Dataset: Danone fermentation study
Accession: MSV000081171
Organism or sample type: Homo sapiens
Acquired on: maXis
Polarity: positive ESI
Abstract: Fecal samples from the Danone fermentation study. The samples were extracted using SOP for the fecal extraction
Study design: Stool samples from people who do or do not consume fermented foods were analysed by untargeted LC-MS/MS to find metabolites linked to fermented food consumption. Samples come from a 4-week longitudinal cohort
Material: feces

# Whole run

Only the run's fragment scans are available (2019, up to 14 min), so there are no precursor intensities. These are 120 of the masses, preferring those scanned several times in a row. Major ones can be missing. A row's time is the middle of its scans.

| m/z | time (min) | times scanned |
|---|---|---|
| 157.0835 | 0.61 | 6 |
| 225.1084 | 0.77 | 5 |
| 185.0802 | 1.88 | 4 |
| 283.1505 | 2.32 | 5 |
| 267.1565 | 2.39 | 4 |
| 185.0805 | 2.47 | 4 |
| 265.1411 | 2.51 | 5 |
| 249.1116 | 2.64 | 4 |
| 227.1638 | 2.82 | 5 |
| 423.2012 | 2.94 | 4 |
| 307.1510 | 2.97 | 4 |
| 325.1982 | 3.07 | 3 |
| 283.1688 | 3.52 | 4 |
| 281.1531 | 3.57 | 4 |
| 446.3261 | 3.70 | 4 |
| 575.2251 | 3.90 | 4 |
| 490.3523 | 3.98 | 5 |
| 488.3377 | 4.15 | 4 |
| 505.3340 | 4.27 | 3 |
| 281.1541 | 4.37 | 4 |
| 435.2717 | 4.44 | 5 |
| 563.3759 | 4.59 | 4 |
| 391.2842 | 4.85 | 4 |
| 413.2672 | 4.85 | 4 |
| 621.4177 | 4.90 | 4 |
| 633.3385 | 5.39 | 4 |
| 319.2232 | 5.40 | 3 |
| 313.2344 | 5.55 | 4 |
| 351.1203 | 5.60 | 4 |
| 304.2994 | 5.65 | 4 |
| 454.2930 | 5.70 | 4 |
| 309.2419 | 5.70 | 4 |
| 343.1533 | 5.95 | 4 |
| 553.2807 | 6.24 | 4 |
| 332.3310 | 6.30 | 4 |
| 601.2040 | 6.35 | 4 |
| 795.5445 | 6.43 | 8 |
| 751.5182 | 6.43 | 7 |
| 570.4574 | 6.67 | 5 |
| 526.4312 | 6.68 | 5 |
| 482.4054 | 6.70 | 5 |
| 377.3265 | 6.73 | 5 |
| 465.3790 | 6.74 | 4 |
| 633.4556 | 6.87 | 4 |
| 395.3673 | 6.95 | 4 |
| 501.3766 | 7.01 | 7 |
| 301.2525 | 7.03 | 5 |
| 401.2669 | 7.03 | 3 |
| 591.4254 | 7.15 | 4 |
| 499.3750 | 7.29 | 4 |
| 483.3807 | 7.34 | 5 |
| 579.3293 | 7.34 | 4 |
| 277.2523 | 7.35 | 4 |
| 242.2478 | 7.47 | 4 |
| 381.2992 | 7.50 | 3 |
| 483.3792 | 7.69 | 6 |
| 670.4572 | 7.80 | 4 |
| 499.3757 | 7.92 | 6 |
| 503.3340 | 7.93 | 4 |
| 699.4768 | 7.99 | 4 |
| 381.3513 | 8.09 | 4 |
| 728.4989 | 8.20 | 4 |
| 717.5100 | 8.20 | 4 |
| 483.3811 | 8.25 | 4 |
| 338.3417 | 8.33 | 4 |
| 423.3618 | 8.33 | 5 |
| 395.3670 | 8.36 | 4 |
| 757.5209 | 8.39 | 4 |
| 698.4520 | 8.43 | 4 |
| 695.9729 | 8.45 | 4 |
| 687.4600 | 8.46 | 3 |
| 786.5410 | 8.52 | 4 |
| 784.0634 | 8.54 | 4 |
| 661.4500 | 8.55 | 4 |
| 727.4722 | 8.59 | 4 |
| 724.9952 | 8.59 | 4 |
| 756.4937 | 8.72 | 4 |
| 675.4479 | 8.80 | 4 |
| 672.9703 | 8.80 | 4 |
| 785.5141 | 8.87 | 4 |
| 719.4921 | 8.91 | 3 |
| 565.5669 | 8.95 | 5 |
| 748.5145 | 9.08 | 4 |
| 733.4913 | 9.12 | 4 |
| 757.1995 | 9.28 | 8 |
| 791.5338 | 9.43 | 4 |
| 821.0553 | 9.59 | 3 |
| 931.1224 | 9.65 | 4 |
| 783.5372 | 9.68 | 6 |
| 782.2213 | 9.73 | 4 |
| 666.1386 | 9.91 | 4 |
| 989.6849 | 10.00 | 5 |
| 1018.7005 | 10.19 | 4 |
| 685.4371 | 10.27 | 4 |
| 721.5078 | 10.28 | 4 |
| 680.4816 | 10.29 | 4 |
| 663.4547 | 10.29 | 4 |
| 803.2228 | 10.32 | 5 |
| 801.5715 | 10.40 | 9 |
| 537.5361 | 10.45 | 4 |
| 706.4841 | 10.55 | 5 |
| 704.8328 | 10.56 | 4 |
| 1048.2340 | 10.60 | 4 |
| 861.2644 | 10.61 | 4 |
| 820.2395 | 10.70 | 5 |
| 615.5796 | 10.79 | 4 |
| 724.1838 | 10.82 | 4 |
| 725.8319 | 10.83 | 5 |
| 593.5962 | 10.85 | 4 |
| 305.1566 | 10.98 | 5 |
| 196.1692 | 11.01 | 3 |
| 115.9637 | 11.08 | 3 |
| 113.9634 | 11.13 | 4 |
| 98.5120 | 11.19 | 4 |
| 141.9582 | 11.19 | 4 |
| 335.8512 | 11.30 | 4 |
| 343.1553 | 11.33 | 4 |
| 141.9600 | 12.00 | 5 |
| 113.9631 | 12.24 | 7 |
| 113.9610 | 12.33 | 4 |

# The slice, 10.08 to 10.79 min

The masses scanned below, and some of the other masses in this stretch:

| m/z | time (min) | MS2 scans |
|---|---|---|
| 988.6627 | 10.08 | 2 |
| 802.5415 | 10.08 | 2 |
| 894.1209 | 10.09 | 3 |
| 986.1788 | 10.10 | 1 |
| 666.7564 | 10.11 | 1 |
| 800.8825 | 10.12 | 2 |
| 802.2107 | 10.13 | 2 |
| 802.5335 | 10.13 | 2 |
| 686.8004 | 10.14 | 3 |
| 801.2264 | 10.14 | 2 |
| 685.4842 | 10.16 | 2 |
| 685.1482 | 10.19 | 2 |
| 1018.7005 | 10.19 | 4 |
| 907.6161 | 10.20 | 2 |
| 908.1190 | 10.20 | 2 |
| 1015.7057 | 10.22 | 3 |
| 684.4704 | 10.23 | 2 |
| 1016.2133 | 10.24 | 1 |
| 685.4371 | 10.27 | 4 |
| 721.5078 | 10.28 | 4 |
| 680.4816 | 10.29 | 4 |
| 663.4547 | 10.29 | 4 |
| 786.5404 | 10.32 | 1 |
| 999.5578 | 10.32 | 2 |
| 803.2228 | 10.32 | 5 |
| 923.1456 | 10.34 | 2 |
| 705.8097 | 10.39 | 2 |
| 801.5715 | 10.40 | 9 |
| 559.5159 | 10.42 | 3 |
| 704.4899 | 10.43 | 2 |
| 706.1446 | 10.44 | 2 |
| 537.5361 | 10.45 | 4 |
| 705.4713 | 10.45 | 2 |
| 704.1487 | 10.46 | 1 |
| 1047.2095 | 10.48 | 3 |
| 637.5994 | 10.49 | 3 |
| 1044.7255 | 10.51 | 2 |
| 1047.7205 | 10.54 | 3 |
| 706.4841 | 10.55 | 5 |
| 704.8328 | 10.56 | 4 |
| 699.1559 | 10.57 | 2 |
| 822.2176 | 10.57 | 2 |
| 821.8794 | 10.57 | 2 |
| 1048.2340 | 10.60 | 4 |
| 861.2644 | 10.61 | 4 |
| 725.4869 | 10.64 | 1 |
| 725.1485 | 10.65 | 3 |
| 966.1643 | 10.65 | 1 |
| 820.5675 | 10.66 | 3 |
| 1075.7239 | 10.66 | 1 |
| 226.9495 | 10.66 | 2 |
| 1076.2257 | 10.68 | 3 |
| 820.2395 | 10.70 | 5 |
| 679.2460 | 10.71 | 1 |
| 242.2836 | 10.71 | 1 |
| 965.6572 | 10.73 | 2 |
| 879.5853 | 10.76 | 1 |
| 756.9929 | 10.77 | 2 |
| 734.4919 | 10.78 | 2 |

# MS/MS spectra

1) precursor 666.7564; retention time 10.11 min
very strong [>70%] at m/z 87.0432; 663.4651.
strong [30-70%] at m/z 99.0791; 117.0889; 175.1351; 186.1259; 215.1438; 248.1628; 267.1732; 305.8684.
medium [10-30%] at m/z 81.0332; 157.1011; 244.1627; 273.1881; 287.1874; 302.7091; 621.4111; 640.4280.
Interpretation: Small ions: 157.1011 C12H13+, 87.0432 C4H7O2+.

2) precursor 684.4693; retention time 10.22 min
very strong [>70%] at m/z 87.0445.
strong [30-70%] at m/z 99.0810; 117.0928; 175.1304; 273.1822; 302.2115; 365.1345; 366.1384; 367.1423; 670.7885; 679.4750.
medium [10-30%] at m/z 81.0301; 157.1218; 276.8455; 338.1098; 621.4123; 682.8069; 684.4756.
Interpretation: Small ions: 99.0810 C6H11O+, 87.0445 C4H7O2+.

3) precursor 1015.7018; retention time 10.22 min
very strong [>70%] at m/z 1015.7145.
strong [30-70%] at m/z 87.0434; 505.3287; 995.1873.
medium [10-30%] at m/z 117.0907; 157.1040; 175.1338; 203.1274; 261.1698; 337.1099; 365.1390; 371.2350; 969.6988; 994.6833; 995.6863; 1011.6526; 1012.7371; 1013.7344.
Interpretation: Neutral losses: CH2O2 to 969.6988. Small ions: 87.0434 C4H7O2+.

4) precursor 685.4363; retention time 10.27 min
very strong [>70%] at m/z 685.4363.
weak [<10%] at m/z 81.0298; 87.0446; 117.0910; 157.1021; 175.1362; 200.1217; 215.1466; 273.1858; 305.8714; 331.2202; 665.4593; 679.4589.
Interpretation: Tentative composition C42H63NaO4P+. Another ion of the same compound would help confirm this.

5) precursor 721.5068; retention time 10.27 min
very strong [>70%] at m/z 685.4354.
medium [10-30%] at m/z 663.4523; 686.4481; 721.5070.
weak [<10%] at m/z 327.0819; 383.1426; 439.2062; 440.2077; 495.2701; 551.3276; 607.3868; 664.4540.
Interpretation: Tentative composition C44H70N2O4P+. Another ion of the same compound would help confirm this. Some main peaks are unassigned, so the spectrum may be mixed.

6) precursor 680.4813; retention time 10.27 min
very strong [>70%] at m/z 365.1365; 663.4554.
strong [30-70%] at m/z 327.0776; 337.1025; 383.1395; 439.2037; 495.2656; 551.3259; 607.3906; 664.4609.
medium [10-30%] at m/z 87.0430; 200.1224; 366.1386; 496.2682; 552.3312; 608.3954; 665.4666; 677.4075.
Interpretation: Assigned ions: 663.4554 C42H64O4P+, 607.3906 C38H56O4P+, 551.3259 C34H48O4P+, 495.2656 C30H40O4P+, 439.2037 C26H32O4P+, 327.0776 C18H16O4P+. Likely Tris(2,4-di-tert-butylphenyl)phosphate, CC(C)(C)c1ccc(OP(=O)(Oc2ccc(C(C)(C)C)cc2C(C)(C)C)Oc2ccc(C(C)(C)C)cc2C(C)(C)C)c(C(C)(C)C)c1 (C42H63O4P, [M+NH4]+).
Chance of each structure for C42H63O4P [M+NH4]+: Tris(2,4-di-tert-butylphenyl)phosphate, CC(C)(C)c1ccc(OP(=O)(Oc2ccc(C(C)(C)C)cc2C(C)(C)C)Oc2ccc(C(C)(C)C)cc2C(C)(C)C)c(C(C)(C)C)c1, p=0.79 | other, p=0.21

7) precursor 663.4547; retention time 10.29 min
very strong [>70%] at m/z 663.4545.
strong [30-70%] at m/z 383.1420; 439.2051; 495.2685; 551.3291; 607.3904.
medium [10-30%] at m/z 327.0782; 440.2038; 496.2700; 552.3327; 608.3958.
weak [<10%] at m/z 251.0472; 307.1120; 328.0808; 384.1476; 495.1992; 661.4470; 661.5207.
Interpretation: Appears at about the same time as scan 6, and together they fit one molecule, C42H63O4P, as [M+NH4]+ there and [M+H]+ here. Neutral losses: C4H8 (butene) to 607.3904. [M+H]+ of Tris(2,4-di-tert-butylphenyl)phosphate (C42H63O4P); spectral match. CC(C)(C)c1ccc(OP(=O)(Oc2ccc(C(C)(C)C)cc2C(C)(C)C)Oc2ccc(C(C)(C)C)cc2C(C)(C)C)c(C(C)(C)C)c1

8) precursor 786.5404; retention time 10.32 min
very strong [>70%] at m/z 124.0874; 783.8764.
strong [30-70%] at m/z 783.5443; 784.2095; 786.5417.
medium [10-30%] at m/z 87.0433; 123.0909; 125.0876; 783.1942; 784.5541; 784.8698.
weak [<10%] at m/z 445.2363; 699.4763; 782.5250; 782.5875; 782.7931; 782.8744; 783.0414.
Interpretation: Small ions: 123.0909 C7H11N2+, 87.0433 C4H7O2+.

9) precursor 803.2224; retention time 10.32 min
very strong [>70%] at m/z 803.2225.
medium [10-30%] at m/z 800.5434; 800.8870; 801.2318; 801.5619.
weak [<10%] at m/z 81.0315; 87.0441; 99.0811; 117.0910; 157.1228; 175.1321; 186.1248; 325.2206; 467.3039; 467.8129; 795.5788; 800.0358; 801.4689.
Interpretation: Small ions: 157.1228 C9H17O2+, 117.0910 C6H13O2+, 99.0811 C6H11O+, 87.0441 C4H7O2+.

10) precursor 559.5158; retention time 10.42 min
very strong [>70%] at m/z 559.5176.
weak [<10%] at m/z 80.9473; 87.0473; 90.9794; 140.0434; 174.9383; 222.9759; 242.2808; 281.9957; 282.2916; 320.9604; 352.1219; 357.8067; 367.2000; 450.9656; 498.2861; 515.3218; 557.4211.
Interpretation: The ion is C34H68N2NaO2+. Another ion of the same compound would help confirm this.

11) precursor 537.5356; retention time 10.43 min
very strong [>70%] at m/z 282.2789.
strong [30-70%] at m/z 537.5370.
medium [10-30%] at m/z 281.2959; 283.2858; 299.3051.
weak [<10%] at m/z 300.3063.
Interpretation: [M+H]+ of C34H68N2O2; a weak lead is N-[2-(hexadecanoylamino)ethyl]hexadecanamide, CCCCCCCCCCCCCCCC(=O)NCCNC(=O)CCCCCCCCCCCCCCC or something close to it.

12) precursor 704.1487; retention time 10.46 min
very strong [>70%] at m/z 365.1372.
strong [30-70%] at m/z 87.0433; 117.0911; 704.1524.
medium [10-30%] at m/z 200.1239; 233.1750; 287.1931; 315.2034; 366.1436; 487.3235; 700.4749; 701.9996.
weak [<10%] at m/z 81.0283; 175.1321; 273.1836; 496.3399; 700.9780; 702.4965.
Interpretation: Small ions: 117.0911 C6H13O2+, 87.0433 C4H7O2+.

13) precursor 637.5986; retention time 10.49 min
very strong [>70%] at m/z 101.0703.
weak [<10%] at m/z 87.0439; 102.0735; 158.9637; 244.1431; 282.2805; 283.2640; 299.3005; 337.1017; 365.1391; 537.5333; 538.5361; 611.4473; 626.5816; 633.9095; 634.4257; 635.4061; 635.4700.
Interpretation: Likely inorganic or metal-containing ion. A better scan would help confirm this.

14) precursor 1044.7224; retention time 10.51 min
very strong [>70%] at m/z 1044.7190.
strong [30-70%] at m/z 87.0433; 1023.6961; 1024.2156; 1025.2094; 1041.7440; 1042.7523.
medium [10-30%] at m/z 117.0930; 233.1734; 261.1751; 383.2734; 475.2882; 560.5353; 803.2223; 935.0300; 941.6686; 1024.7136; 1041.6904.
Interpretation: Neutral losses: HF to 1024.7136. Small ions: 87.0433 C4H7O2+.

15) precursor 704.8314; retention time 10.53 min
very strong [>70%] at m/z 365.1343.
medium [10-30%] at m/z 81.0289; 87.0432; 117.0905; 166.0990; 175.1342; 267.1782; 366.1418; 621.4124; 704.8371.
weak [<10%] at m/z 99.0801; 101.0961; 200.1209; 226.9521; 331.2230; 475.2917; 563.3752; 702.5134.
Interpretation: Small ions: 101.0961 C6H13O+, 87.0432 C4H7O2+.

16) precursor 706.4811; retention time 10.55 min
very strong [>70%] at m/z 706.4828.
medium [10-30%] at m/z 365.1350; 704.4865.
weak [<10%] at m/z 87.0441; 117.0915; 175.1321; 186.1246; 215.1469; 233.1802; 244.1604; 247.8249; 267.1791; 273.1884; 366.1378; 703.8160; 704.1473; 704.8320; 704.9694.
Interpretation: Small ions: 117.0915 C6H13O2+, 87.0441 C4H7O2+.

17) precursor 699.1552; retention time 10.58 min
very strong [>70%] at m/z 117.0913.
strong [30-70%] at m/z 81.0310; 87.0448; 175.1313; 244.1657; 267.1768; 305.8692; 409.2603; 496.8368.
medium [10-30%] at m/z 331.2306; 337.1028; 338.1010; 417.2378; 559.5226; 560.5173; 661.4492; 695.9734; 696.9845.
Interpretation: Small ions: 117.0913 C6H13O2+, 87.0448 C4H7O2+.

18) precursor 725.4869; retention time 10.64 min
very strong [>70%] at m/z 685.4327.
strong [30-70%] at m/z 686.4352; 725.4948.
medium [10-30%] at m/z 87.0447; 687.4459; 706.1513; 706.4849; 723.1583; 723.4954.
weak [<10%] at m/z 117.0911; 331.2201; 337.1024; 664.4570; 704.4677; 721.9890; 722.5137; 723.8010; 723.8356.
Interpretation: Small ions: 117.0911 C6H13O2+, 87.0447 C4H7O2+.

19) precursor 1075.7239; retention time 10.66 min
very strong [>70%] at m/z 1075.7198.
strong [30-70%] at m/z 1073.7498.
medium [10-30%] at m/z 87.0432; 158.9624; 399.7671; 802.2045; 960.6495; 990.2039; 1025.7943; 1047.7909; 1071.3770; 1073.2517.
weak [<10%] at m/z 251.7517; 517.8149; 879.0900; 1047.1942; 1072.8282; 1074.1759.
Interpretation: Small ions: 87.0432 C4H7O2+.

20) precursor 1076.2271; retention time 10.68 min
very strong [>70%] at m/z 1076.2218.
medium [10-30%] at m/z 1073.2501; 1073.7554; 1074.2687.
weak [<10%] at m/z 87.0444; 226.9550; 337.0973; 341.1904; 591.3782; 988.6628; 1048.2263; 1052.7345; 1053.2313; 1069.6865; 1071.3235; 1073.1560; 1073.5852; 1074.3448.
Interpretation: Small ions: 87.0444 C4H7O2+.

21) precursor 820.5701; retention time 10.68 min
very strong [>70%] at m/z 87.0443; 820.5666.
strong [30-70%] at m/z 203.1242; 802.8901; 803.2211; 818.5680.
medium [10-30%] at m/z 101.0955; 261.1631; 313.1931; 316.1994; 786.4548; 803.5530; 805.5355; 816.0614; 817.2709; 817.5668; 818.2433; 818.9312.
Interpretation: Small ions: 87.0443 C4H7O2+.

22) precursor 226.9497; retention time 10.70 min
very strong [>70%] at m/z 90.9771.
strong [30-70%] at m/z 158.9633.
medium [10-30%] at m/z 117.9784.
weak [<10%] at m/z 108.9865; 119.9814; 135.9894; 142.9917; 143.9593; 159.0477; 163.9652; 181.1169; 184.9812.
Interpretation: Likely salt cluster ion.

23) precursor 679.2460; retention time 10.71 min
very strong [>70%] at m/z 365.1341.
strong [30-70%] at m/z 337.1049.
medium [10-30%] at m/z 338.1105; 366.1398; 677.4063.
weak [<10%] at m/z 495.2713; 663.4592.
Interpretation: Tentative composition C35H35N8O5S+. A better scan would help confirm this.
Chance of each structure for C35H34N8O5S [M+H]+: [C-]#[N+]C(=Cc1cc2c(s1)-c1ccc(N(C)CCOC(=O)NCc3ccc(COc4nc(N)nc5nc[nH]c45)cc3)cc1C2(C)C)C(=O)OC, p=0.13 | COC(=O)C(C#N)=Cc1cc2c(s1)-c1ccc(N(C)CCOC(=O)NCc3ccc(COc4nc(N)nc5nc[nH]c45)cc3)cc1C2(C)C, p=0.06 | other, p=0.81

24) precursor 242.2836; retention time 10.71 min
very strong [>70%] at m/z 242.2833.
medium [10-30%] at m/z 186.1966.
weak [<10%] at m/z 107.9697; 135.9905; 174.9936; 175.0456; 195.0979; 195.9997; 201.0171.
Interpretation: Tentative composition C16H36N+.

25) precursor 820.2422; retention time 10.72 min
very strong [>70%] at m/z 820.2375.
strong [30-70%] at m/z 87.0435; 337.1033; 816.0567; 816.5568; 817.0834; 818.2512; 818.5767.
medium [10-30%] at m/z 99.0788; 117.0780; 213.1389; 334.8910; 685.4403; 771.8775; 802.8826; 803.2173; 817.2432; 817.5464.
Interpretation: Neutral losses: NH3 to 803.2173. Small ions: 87.0435 C4H7O2+.

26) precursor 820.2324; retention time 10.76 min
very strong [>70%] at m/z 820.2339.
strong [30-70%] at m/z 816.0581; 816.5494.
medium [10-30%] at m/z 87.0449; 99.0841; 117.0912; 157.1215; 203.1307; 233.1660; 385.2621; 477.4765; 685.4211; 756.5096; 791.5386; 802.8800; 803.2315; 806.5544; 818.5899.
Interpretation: Small ions: 117.0912 C6H13O2+, 87.0449 C4H7O2+.

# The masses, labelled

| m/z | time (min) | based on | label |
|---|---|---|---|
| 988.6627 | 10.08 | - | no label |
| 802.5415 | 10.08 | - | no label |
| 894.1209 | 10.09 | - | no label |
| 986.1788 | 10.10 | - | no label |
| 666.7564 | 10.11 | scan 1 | no label |
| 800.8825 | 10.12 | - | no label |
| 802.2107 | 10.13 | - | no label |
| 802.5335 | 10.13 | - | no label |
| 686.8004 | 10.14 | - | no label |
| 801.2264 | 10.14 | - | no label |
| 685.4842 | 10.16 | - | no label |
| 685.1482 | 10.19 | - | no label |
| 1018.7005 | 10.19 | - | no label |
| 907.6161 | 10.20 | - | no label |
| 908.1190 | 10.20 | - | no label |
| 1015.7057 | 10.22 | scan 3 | no label |
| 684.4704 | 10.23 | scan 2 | no label |
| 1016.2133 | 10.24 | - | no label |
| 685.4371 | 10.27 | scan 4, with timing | probably [M+Na]+ of the molecule that gives 663.4547 (putatively Tris(2,4-di-tert-butylphenyl)phosphate), usually a lab contaminant |
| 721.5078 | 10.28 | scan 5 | tentatively C44H70N2O4P+ (the spectrum may be mixed) |
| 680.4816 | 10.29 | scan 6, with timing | probably [M+NH4]+ of the molecule that gives 663.4547 (putatively Tris(2,4-di-tert-butylphenyl)phosphate), usually a lab contaminant |
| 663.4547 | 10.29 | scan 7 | putatively Tris(2,4-di-tert-butylphenyl)phosphate, C42H63O4P [M+H]+, usually a lab contaminant |
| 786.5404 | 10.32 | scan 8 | no label |
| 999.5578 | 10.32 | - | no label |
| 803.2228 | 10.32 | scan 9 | no label |
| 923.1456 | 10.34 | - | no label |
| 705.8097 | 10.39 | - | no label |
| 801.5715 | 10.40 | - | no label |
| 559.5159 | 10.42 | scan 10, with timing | probably [M+Na]+ of the molecule that gives 537.5361 (tentatively N-[2-(hexadecanoylamino)ethyl]hexadecanamide or an isomer), usually a lab contaminant |
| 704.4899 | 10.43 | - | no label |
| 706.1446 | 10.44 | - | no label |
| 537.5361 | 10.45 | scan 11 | tentatively N-[2-(hexadecanoylamino)ethyl]hexadecanamide or an isomer, C34H68N2O2 [M+H]+, usually a lab contaminant |
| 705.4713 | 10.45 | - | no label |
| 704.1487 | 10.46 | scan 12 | no label |
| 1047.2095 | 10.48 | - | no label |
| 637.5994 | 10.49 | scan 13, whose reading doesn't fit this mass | no label |
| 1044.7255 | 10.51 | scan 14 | no label |
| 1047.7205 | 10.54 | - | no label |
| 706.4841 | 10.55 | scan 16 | no label |
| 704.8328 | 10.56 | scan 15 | no label |
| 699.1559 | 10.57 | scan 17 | no label |
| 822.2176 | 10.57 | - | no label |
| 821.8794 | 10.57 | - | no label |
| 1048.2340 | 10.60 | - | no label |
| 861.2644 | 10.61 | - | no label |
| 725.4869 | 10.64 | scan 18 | no label |
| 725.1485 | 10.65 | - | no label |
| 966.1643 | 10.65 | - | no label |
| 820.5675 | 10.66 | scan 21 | no label |
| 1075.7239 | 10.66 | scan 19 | no label |
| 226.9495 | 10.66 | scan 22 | probably a salt cluster ion |
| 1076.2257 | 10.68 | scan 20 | no label |
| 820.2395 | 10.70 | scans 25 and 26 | no label |
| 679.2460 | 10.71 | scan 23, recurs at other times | tentatively C35H35N8O5S+ (perhaps background, or a peak's tail) |
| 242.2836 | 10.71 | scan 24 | tentatively C16H36N+ |
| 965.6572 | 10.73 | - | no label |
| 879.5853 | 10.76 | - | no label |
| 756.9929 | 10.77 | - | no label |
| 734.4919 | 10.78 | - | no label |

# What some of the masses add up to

- At 10.29 min, 3 masses probably come from one molecule, putatively Tris(2,4-di-tert-butylphenyl)phosphate (C42H63O4P), usually a lab contaminant: 663.4547 [M+H]+, 685.4371 [M+Na]+ and 680.4816 [M+NH4]+.
- At 10.45 min, 2 masses probably come from one molecule, tentatively N-[2-(hexadecanoylamino)ethyl]hexadecanamide or an isomer (C34H68N2O2), usually a lab contaminant: 537.5361 [M+H]+ and 559.5159 [M+Na]+.